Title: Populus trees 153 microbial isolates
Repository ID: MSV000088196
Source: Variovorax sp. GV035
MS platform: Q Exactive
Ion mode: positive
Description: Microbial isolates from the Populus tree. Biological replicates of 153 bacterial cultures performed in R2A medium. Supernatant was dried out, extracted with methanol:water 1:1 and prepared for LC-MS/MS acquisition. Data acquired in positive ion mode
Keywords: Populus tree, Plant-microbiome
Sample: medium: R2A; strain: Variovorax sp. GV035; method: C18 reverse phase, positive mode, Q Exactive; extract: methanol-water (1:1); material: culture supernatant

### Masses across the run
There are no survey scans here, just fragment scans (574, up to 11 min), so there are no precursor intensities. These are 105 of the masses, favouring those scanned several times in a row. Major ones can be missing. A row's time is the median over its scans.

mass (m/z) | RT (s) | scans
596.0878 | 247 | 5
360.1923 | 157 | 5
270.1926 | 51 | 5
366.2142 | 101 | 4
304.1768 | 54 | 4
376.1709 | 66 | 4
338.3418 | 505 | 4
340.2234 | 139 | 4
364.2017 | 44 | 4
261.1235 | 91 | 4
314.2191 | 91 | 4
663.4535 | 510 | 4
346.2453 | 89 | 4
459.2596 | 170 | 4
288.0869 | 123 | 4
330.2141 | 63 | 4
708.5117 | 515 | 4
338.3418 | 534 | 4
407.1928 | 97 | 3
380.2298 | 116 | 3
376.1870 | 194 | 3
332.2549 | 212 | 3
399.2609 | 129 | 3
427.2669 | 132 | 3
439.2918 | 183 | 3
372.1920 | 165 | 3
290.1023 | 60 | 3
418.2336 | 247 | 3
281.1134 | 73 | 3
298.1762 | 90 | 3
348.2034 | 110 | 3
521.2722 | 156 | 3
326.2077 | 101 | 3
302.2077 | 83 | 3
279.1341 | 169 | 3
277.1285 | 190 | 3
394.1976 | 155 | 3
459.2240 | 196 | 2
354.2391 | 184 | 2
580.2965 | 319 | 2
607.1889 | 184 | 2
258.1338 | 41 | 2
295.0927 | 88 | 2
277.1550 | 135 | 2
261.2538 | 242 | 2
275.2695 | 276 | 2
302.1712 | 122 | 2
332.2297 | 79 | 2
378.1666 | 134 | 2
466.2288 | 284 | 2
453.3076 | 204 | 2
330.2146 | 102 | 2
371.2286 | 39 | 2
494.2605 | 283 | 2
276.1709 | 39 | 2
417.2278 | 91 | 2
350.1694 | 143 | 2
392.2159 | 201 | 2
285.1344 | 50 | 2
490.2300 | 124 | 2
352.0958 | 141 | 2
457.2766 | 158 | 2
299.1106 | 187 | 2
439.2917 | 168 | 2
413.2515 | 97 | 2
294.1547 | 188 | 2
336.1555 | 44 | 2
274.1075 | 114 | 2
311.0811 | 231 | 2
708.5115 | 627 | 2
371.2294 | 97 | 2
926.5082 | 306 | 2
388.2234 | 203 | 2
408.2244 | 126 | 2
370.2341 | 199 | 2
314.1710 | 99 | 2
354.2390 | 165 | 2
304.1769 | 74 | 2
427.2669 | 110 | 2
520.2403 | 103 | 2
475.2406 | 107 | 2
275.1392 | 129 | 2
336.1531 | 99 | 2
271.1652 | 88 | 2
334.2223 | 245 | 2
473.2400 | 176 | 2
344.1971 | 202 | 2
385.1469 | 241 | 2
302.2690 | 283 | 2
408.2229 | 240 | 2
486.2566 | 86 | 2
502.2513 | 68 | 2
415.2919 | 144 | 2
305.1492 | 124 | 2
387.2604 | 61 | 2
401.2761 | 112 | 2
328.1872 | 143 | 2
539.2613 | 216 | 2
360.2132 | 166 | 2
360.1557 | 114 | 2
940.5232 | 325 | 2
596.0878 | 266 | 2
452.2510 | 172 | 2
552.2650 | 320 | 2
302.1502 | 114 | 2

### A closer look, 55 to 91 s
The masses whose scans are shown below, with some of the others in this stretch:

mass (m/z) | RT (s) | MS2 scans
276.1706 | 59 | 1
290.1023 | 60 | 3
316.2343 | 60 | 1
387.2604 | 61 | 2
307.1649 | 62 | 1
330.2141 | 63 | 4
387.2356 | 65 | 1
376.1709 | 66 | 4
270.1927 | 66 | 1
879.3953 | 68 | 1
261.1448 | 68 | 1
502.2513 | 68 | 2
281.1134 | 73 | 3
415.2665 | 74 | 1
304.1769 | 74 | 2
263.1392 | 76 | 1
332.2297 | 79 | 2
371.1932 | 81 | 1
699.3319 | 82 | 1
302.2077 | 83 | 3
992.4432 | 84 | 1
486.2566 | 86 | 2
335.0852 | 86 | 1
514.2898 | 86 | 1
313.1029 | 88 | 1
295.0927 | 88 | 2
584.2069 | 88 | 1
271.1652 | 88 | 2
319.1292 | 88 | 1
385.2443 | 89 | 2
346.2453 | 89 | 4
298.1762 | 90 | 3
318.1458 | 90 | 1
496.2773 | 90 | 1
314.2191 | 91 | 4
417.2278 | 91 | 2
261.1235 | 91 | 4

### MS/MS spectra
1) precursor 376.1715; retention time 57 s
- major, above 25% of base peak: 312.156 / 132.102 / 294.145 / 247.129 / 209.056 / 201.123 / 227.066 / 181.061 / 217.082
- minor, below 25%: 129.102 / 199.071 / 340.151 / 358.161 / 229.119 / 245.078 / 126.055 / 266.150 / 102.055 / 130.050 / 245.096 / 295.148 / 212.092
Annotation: Likely formula C15H25N3O8 ([M+H]+, ion C15H26N3O8+).
Peaks: 358.161 C15H24N3O7+; 340.151 C15H22N3O6+; 312.156 C14H22N3O5+; 294.145 C14H20N3O4+; 266.150 C13H20N3O3+; 247.129 C10H19N2O5+; 245.078 C9H13N2O6+; 229.119 C10H17N2O4+; 227.066 C9H11N2O5+; 217.082 C8H13N2O5+; 212.092 C10H14NO4+; 201.123 C9H17N2O3+; 199.071 C8H11N2O4+; 181.061 C8H9N2O3+; 132.102 C6H14NO2+; 130.050 C5H8NO3+; 126.055 C6H8NO2+; 102.055 C4H8NO2+

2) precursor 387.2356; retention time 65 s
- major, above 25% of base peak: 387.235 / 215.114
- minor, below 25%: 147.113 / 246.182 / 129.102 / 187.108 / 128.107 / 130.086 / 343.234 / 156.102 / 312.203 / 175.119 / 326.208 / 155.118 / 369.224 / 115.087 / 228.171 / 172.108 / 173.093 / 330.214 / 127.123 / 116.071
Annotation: Likely formula C16H30N6O5 ([M+H]+, ion C16H31N6O5+).
Peaks: 387.235 C16H31N6O5+ (precursor); 369.224 C16H29N6O4+; 330.214 C14H28N5O4+; 312.203 C14H26N5O3+; 246.182 C11H24N3O3+; 228.171 C11H22N3O2+; 215.114 C8H15N4O3+; 187.108 C8H15N2O3+; 175.119 C6H15N4O2+; 173.093 C7H13N2O3+; 172.108 C7H14N3O2+; 156.102 C8H14NO2+; 155.118 C8H15N2O+; 147.113 C6H15N2O2+; 130.086 C6H12NO2+; 128.107 C7H14NO+; 127.123 C7H15N2+; 116.071 C5H10NO2+; 115.087 C5H11N2O+

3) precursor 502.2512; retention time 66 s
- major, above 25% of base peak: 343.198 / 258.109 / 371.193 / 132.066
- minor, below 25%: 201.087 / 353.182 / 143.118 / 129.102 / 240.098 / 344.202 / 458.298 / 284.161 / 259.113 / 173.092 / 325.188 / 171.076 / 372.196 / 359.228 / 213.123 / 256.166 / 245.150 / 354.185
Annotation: Likely formula C21H35N5O9 ([M+H]+, ion C21H36N5O9+).
Peaks: 371.193 C16H27N4O6+; 359.228 C16H31N4O5+; 343.198 C15H27N4O5+; 325.188 C15H25N4O4+; 284.161 C13H22N3O4+; 258.109 C10H16N3O5+; 256.166 C12H22N3O3+; 245.150 C11H21N2O4+; 240.098 C10H14N3O4+; 213.123 C10H17N2O3+; 201.087 C8H13N2O4+; 173.092 C7H13N2O3+; 171.076 C7H11N2O3+; 143.118 C7H15N2O+; 132.066 C5H10NO3+

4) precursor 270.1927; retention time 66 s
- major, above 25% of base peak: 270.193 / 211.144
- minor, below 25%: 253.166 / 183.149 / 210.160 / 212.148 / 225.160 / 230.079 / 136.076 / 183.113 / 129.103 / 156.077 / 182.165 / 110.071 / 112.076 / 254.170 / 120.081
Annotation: Likely formula C12H23N5O2 ([M+H]+, ion C12H24N5O2+). Class: Carboxylic acids and derivatives.
Candidates for C12H23N5O2 [M+H]+, with the chance of each: cyclo(L-Leu-Arg), CC(C)CC1NC(=O)C(CCCNC(=N)N)NC1=O 42%; CCC(C)C1NC(=O)C(CCCNC(=N)N)NC1=O (in silico) 4%; none of these 54%
Peaks: 270.193 C12H24N5O2+ (precursor); 253.166 C12H21N4O2+; 211.144 C11H19N2O2+; 210.160 C11H20N3O+; 183.149 C10H19N2O+; 183.113 C9H15N2O2+; 136.076 C8H10NO+

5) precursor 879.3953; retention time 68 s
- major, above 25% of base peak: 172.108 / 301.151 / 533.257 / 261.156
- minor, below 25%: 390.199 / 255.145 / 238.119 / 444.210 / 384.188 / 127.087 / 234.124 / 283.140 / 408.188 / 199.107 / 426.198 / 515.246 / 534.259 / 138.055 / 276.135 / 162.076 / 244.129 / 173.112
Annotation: Small ions: 172.108 C7H14N3O2+, 138.055 C7H8NO2+, 127.087 C6H11N2O+.

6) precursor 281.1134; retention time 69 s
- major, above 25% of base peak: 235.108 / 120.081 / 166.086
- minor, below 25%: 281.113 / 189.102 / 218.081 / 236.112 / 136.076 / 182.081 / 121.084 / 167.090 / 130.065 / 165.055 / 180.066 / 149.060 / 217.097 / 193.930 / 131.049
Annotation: [M+H]+ of C13H16N2O5. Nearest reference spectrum Asp-Phe, NC(CC(=O)O)C(=O)NC(Cc1ccccc1)C(=O)O; the fit is partial, so an isomer is as likely.
Peaks: 281.113 C13H17N2O5+ (precursor); 235.108 C12H15N2O3+; 217.097 C12H13N2O2+; 166.086 C9H12NO2+; 149.060 C9H9O2+; 131.049 C9H7O+; 130.065 C9H8N+

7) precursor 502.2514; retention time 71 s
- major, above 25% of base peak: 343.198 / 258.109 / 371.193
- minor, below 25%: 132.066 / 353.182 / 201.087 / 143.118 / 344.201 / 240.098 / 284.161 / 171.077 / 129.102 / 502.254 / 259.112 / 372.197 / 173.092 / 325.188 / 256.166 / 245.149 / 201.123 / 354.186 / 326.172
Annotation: Likely formula C21H35N5O9 ([M+H]+, ion C21H36N5O9+).
Peaks: 502.254 C21H36N5O9+ (precursor); 371.193 C16H27N4O6+; 343.198 C15H27N4O5+; 325.188 C15H25N4O4+; 284.161 C13H22N3O4+; 258.109 C10H16N3O5+; 256.166 C12H22N3O3+; 240.098 C10H14N3O4+; 201.087 C8H13N2O4+; 173.092 C7H13N2O3+; 171.077 C7H11N2O3+; 143.118 C7H15N2O+; 132.066 C5H10NO3+

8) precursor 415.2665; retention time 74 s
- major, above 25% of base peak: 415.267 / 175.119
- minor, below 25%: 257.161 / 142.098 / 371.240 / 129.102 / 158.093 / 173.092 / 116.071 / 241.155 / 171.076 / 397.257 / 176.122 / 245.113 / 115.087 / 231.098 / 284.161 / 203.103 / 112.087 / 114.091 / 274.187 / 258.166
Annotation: Likely formula C18H34N6O5 ([M+H]+, ion C18H35N6O5+).
Peaks: 415.267 C18H35N6O5+ (precursor); 397.257 C18H33N6O4+; 371.240 C16H31N6O4+; 284.161 C13H22N3O4+; 274.187 C11H24N5O3+; 257.161 C11H21N4O3+; 245.113 C10H17N2O5+; 241.155 C12H21N2O3+; 231.098 C9H15N2O5+; 203.103 C8H15N2O4+; 175.119 C6H15N4O2+; 173.092 C7H13N2O3+; 171.076 C7H11N2O3+; 158.093 C6H12N3O2+; 142.098 C6H12N3O+; 116.071 C5H10NO2+; 115.087 C5H11N2O+; 114.091 C6H12NO+; 112.087 C5H10N3+

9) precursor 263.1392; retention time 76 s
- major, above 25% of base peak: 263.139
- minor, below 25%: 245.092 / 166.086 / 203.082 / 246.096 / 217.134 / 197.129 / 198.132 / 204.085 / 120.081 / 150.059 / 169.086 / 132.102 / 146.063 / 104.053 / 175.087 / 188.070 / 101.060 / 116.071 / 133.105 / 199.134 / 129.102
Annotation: Ion formula probably C14H19N2O3+.
Peaks: 263.139 C14H19N2O3+ (precursor); 217.134 C13H17N2O+; 203.082 C11H11N2O2+; 197.129 C10H17N2O2+; 188.070 C11H10NO2+; 175.087 C10H11N2O+; 169.086 C9H13O3+; 166.086 C9H12NO2+; 132.102 C6H14NO2+; 116.071 C5H10NO2+; 101.060 C5H9O2+

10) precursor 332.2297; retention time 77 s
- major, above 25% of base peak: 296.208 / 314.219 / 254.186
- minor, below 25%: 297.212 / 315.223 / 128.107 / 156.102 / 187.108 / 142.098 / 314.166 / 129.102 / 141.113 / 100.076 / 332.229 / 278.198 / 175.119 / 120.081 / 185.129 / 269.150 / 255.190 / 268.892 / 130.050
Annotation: Composition C14H30N5O4+; not identified further. This ion alone may not settle the call.
Peaks: 332.229 C14H30N5O4+ (precursor); 314.219 C14H28N5O3+; 296.208 C14H26N5O2+; 254.186 C13H24N3O2+; 187.108 C8H15N2O3+; 156.102 C8H14NO2+; 142.098 C6H12N3O+; 128.107 C7H14NO+

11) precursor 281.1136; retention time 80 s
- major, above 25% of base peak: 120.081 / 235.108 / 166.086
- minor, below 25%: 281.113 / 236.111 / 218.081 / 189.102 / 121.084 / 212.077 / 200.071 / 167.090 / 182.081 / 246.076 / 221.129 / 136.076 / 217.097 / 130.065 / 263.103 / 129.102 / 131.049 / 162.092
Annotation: C13H16N2O5, [M+H]+: Asp-Phe or an isomer (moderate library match). c1cccc(CC(NC(=O)C(N)CC(=O)O)C(=O)O)c1.
Peaks: 281.113 C13H17N2O5+ (precursor); 246.076 C13H12NO4+; 235.108 C12H15N2O3+; 217.097 C12H13N2O2+; 200.071 C12H10NO2+; 166.086 C9H12NO2+; 131.049 C9H7O+; 130.065 C9H8N+

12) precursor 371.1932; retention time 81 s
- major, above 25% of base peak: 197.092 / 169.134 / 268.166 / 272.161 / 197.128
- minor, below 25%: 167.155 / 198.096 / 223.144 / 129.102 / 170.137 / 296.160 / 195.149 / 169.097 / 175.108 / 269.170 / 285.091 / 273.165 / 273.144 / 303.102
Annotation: Composition C16H27N4O6+; not identified further.
Peaks: 296.160 C14H22N3O4+; 272.161 C12H22N3O4+; 268.166 C13H22N3O3+; 223.144 C12H19N2O2+; 197.128 C10H17N2O2+; 197.092 C9H13N2O3+; 195.149 C11H19N2O+; 169.134 C9H17N2O+; 169.097 C8H13N2O2+; 167.155 C10H19N2+

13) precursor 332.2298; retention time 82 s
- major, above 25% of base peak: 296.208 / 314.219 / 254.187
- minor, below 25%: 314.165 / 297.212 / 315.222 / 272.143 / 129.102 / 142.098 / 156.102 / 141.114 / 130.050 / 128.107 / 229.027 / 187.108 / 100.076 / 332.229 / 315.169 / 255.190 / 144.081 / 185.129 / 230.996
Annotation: Composition C14H30N5O4+; not identified further. This ion alone may not settle the call.
Peaks: 332.229 C14H30N5O4+ (precursor); 314.219 C14H28N5O3+; 296.208 C14H26N5O2+; 254.187 C13H24N3O2+; 156.102 C8H14NO2+; 142.098 C6H12N3O+; 141.114 C6H13N4+; 130.050 C5H8NO3+; 128.107 C7H14NO+

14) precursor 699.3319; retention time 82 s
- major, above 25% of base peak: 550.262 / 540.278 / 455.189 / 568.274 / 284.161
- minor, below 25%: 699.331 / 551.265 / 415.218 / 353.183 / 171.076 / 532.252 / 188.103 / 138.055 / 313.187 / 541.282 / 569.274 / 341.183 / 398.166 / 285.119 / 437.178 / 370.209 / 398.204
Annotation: Small ions: 171.076 C7H11N2O3+, 138.055 C7H8NO2+.

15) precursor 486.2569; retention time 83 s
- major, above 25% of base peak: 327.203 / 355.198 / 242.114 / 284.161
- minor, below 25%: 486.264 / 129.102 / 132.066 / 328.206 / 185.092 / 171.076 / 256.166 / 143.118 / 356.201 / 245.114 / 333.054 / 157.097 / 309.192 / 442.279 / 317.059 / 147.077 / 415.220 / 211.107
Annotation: Likely formula C21H35N5O8 ([M+H]+, ion C21H36N5O8+).
Peaks: 355.198 C16H27N4O5+; 284.161 C13H22N3O4+; 256.166 C12H22N3O3+; 245.114 C10H17N2O5+; 242.114 C10H16N3O4+; 185.092 C8H13N2O3+; 171.076 C7H11N2O3+; 157.097 C7H13N2O2+; 143.118 C7H15N2O+; 132.066 C5H10NO3+

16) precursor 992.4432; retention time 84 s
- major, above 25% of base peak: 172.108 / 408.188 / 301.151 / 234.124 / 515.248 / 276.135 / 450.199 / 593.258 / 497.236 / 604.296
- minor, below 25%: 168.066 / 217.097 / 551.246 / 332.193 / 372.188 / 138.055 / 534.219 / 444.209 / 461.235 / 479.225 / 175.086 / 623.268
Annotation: Small ions: 172.108 C7H14N3O2+, 168.066 C8H10NO3+, 138.055 C7H8NO2+.

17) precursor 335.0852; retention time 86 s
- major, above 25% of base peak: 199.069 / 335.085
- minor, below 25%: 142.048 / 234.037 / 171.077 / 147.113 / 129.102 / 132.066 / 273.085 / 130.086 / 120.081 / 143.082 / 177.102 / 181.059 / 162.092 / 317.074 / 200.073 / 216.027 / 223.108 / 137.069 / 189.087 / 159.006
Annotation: Tentatively CC(O)C(NC(=O)CNC(=O)c1cccc(O)c1O)C(=O)O or a related isomer (C13H16N2O7, [M+Na]+).
Candidates for C13H16N2O7 [M+Na]+, with the chance of each: CC(O)C(NC(=O)CNC(=O)c1cccc(O)c1O)C(=O)O 40%; none of these 60%
Peaks: 335.085 C13H16N2NaO7+ (precursor); 273.085 C12H14N2NaO4+; 234.037 C9H9NNaO5+; 199.069 C6H12N2NaO4+; 181.059 C6H10N2NaO3+; 177.102 C10H13N2O+; 171.077 C7H11N2O3+; 143.082 C6H11N2O2+; 142.048 C4H9NNaO3+; 132.066 C5H10NO3+; 130.086 C6H12NO2+

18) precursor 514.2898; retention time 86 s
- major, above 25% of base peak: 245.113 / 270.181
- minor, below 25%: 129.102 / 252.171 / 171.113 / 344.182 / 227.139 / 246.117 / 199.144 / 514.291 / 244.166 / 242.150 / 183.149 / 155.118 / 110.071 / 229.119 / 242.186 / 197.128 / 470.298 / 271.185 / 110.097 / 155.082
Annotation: Likely formula C23H39N5O8 ([M+H]+, ion C23H40N5O8+).
Peaks: 514.291 C23H40N5O8+ (precursor); 344.182 C15H26N3O6+; 270.181 C13H24N3O3+; 252.171 C13H22N3O2+; 245.113 C10H17N2O5+; 244.166 C11H22N3O3+; 242.150 C11H20N3O3+; 227.139 C11H19N2O3+; 199.144 C10H19N2O2+; 171.113 C8H15N2O2+

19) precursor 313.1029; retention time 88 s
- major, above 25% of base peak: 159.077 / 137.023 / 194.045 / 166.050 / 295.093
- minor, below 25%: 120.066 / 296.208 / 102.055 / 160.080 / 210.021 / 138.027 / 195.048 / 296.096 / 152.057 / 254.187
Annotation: Elutes with scan 17, and the two masses fit one molecule, C13H16N2O7, as [M+Na]+ there and [M+H]+ here. Tentatively CC(O)C(NC(=O)CNC(=O)c1cccc(O)c1O)C(=O)O or a related isomer (C13H16N2O7, [M+H]+). Class: Carboxylic acids and derivatives.
Peaks: 295.093 C13H15N2O6+; 194.045 C9H8NO4+; 166.050 C8H8NO3+; 159.077 C6H11N2O3+; 137.023 C7H5O3+; 102.055 C4H8NO2+

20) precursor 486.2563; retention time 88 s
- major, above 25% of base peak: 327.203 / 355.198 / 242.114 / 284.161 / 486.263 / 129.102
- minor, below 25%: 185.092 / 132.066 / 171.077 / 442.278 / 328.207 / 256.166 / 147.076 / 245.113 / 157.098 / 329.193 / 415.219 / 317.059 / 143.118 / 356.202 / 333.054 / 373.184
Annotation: Likely formula C21H35N5O8 ([M+H]+, ion C21H36N5O8+). Class: Carboxylic acids and derivatives.
Peaks: 415.219 C18H31N4O7+; 355.198 C16H27N4O5+; 329.193 C12H29N2O8+; 327.203 C15H27N4O4+; 284.161 C13H22N3O4+; 256.166 C12H22N3O3+; 245.113 C10H17N2O5+; 242.114 C10H16N3O4+; 185.092 C8H13N2O3+; 171.077 C7H11N2O3+; 157.098 C7H13N2O2+; 147.076 C5H11N2O3+; 143.118 C7H15N2O+; 132.066 C5H10NO3+

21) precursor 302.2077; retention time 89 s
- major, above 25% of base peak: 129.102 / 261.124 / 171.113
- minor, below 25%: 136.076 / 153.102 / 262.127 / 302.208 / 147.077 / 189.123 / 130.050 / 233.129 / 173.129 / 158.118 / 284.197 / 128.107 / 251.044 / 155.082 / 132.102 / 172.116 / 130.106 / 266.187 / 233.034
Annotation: Likely formula C14H27N3O4 ([M+H]+, ion C14H28N3O4+).
Candidates for C14H27N3O4 [M+H]+, with the chance of each: CC(=O)NC(CCCCN)C(=O)NC(CC(C)C)C(=O)O (in silico) 8%; CCC(C)C(NC(=O)C(CCCCN)NC(C)=O)C(=O)O (in silico) 3%; none of these 89%
Peaks: 302.208 C14H28N3O4+ (precursor); 189.123 C8H17N2O3+; 173.129 C8H17N2O2+; 171.113 C8H15N2O2+; 153.102 C8H13N2O+; 147.077 C5H11N2O3+; 136.076 C8H10NO+; 130.050 C5H8NO3+

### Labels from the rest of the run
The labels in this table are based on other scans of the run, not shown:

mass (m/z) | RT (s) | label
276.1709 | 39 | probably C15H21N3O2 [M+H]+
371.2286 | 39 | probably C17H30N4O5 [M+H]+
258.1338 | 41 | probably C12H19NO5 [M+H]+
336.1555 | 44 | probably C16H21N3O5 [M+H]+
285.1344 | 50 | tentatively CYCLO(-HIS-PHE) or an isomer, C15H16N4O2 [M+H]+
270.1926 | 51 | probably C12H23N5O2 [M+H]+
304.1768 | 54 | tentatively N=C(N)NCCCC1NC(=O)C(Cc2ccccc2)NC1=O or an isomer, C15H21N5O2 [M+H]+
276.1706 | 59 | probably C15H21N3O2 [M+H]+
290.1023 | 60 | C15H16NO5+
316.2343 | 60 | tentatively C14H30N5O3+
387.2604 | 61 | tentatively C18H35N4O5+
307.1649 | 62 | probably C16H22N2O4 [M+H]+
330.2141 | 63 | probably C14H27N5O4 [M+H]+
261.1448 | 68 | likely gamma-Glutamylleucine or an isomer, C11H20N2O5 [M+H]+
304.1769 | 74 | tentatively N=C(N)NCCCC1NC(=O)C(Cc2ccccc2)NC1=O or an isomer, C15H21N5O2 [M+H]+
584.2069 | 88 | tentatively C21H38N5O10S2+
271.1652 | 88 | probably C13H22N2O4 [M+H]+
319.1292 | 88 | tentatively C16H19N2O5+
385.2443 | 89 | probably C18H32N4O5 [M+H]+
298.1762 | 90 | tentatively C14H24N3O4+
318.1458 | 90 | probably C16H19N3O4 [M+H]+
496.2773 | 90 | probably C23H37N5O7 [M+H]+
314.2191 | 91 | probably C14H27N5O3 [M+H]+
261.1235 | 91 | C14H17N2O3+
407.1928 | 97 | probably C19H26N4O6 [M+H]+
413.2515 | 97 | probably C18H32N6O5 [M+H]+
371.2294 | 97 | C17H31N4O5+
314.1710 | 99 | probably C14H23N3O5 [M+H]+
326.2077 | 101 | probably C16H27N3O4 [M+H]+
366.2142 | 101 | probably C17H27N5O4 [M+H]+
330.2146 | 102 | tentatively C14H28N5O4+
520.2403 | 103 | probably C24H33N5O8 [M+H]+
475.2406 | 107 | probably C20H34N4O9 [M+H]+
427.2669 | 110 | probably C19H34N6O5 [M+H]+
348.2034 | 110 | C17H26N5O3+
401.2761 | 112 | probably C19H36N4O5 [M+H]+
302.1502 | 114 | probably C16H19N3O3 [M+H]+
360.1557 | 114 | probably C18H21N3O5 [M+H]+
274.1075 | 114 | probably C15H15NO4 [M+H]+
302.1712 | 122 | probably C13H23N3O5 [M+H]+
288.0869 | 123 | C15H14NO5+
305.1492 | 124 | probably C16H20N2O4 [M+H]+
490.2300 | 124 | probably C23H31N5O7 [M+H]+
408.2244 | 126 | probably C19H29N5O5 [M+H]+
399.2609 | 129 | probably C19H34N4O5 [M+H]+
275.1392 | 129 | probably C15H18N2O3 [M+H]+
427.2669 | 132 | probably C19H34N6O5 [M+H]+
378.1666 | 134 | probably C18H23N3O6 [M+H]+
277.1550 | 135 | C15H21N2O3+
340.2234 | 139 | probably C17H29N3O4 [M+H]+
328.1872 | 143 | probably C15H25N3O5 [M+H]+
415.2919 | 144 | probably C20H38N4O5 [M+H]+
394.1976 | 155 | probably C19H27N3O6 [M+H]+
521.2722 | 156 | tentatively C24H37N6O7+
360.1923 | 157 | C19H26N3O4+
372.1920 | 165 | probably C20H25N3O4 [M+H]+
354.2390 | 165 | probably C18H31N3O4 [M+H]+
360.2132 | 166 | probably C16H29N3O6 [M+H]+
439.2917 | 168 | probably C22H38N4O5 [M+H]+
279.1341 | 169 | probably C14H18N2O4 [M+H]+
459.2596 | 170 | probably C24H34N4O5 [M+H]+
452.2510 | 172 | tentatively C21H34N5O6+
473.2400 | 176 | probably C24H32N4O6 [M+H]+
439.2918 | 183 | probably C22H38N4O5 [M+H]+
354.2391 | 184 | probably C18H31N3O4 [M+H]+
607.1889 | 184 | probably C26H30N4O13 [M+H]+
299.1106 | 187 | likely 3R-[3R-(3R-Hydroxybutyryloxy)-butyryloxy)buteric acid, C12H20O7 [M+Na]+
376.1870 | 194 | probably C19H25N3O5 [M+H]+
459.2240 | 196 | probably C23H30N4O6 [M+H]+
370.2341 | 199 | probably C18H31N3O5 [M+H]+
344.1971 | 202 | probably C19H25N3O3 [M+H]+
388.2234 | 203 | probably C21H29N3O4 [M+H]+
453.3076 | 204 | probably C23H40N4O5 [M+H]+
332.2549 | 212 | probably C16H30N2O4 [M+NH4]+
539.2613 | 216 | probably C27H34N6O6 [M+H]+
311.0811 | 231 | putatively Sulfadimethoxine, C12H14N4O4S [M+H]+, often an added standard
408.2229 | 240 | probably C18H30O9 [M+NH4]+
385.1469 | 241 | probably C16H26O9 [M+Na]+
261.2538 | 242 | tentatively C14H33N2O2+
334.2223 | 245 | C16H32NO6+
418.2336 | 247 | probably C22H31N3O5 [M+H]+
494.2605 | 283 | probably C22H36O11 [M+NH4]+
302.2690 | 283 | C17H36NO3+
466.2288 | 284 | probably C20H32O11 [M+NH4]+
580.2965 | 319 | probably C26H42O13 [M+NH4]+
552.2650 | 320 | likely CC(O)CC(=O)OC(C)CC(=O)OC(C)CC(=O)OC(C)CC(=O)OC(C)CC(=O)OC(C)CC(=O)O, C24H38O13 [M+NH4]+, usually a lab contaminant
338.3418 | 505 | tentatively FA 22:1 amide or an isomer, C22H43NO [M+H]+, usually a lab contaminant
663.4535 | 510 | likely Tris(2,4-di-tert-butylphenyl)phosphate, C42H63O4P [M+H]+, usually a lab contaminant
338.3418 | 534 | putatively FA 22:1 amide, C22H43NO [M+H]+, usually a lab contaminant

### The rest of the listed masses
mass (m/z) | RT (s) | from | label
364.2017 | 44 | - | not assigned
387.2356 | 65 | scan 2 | probably C16H30N6O5 [M+H]+
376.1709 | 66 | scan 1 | probably C15H25N3O8 [M+H]+
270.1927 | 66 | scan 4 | probably C12H23N5O2 [M+H]+
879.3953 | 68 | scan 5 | not assigned
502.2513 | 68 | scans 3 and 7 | probably C21H35N5O9 [M+H]+
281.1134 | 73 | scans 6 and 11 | tentatively Asp-Phe or an isomer, C13H16N2O5 [M+H]+
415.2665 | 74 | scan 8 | probably C18H34N6O5 [M+H]+
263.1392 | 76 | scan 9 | tentatively C14H19N2O3+
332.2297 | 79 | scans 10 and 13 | probably C14H30N5O4+
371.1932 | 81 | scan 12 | C16H27N4O6+
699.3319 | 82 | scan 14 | not assigned
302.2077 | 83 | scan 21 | probably C14H27N3O4 [M+H]+
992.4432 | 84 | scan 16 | not assigned
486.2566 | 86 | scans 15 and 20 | probably C21H35N5O8 [M+H]+
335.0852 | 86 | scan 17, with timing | probably [M+Na]+ of the molecule that gives 313.1029 (tentatively CC(O)C(NC(=O)CNC(=O)c1cccc(O)c1O)C(=O)O or an isomer)
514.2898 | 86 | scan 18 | probably C23H39N5O8 [M+H]+
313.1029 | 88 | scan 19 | tentatively CC(O)C(NC(=O)CNC(=O)c1cccc(O)c1O)C(=O)O or an isomer, C13H16N2O7 [M+H]+
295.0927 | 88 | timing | probably [M+H-H2O]+ of the molecule that gives 313.1029 (tentatively CC(O)C(NC(=O)CNC(=O)c1cccc(O)c1O)C(=O)O or an isomer)
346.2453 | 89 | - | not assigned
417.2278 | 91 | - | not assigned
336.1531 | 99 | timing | probably [M+Na]+ of the molecule that gives 314.1710 (C14H23N3O5)
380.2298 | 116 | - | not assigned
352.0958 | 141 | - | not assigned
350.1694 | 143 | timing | probably [M+Na]+ of the molecule that gives 328.1872 (C15H25N3O5)
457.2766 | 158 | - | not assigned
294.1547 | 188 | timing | probably [M+NH4]+ of the molecule that gives 299.1106 (C12H20O7)
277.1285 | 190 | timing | probably [M+H]+ of the molecule that gives 299.1106 (C12H20O7)
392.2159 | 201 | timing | probably [M+Na]+ of the molecule that gives 370.2341 (C18H31N3O5)
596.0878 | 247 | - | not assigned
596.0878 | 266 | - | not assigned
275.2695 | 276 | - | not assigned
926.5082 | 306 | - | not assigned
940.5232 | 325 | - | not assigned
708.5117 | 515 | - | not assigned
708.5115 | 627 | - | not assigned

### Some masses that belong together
- At 88 s, 3 masses probably come from one molecule, tentatively CC(O)C(NC(=O)CNC(=O)c1cccc(O)c1O)C(=O)O or an isomer (C13H16N2O7): 313.1029 [M+H]+, 335.0852 [M+Na]+ and 295.0927 [M+H-H2O]+.
- At 99 s, 2 masses probably come from one molecule, C14H23N3O5: 314.1710 [M+H]+ and 336.1531 [M+Na]+.
- At 143 s, 2 masses probably come from one molecule, C15H25N3O5: 328.1872 [M+H]+ and 350.1694 [M+Na]+.
- At 187 s, 3 masses probably come from one molecule, likely 3R-[3R-(3R-Hydroxybutyryloxy)-butyryloxy)buteric acid (C12H20O7): 299.1106 [M+Na]+, 277.1285 [M+H]+ and 294.1547 [M+NH4]+.
- At 199 s, 2 masses probably come from one molecule, C18H31N3O5: 370.2341 [M+H]+ and 392.2159 [M+Na]+.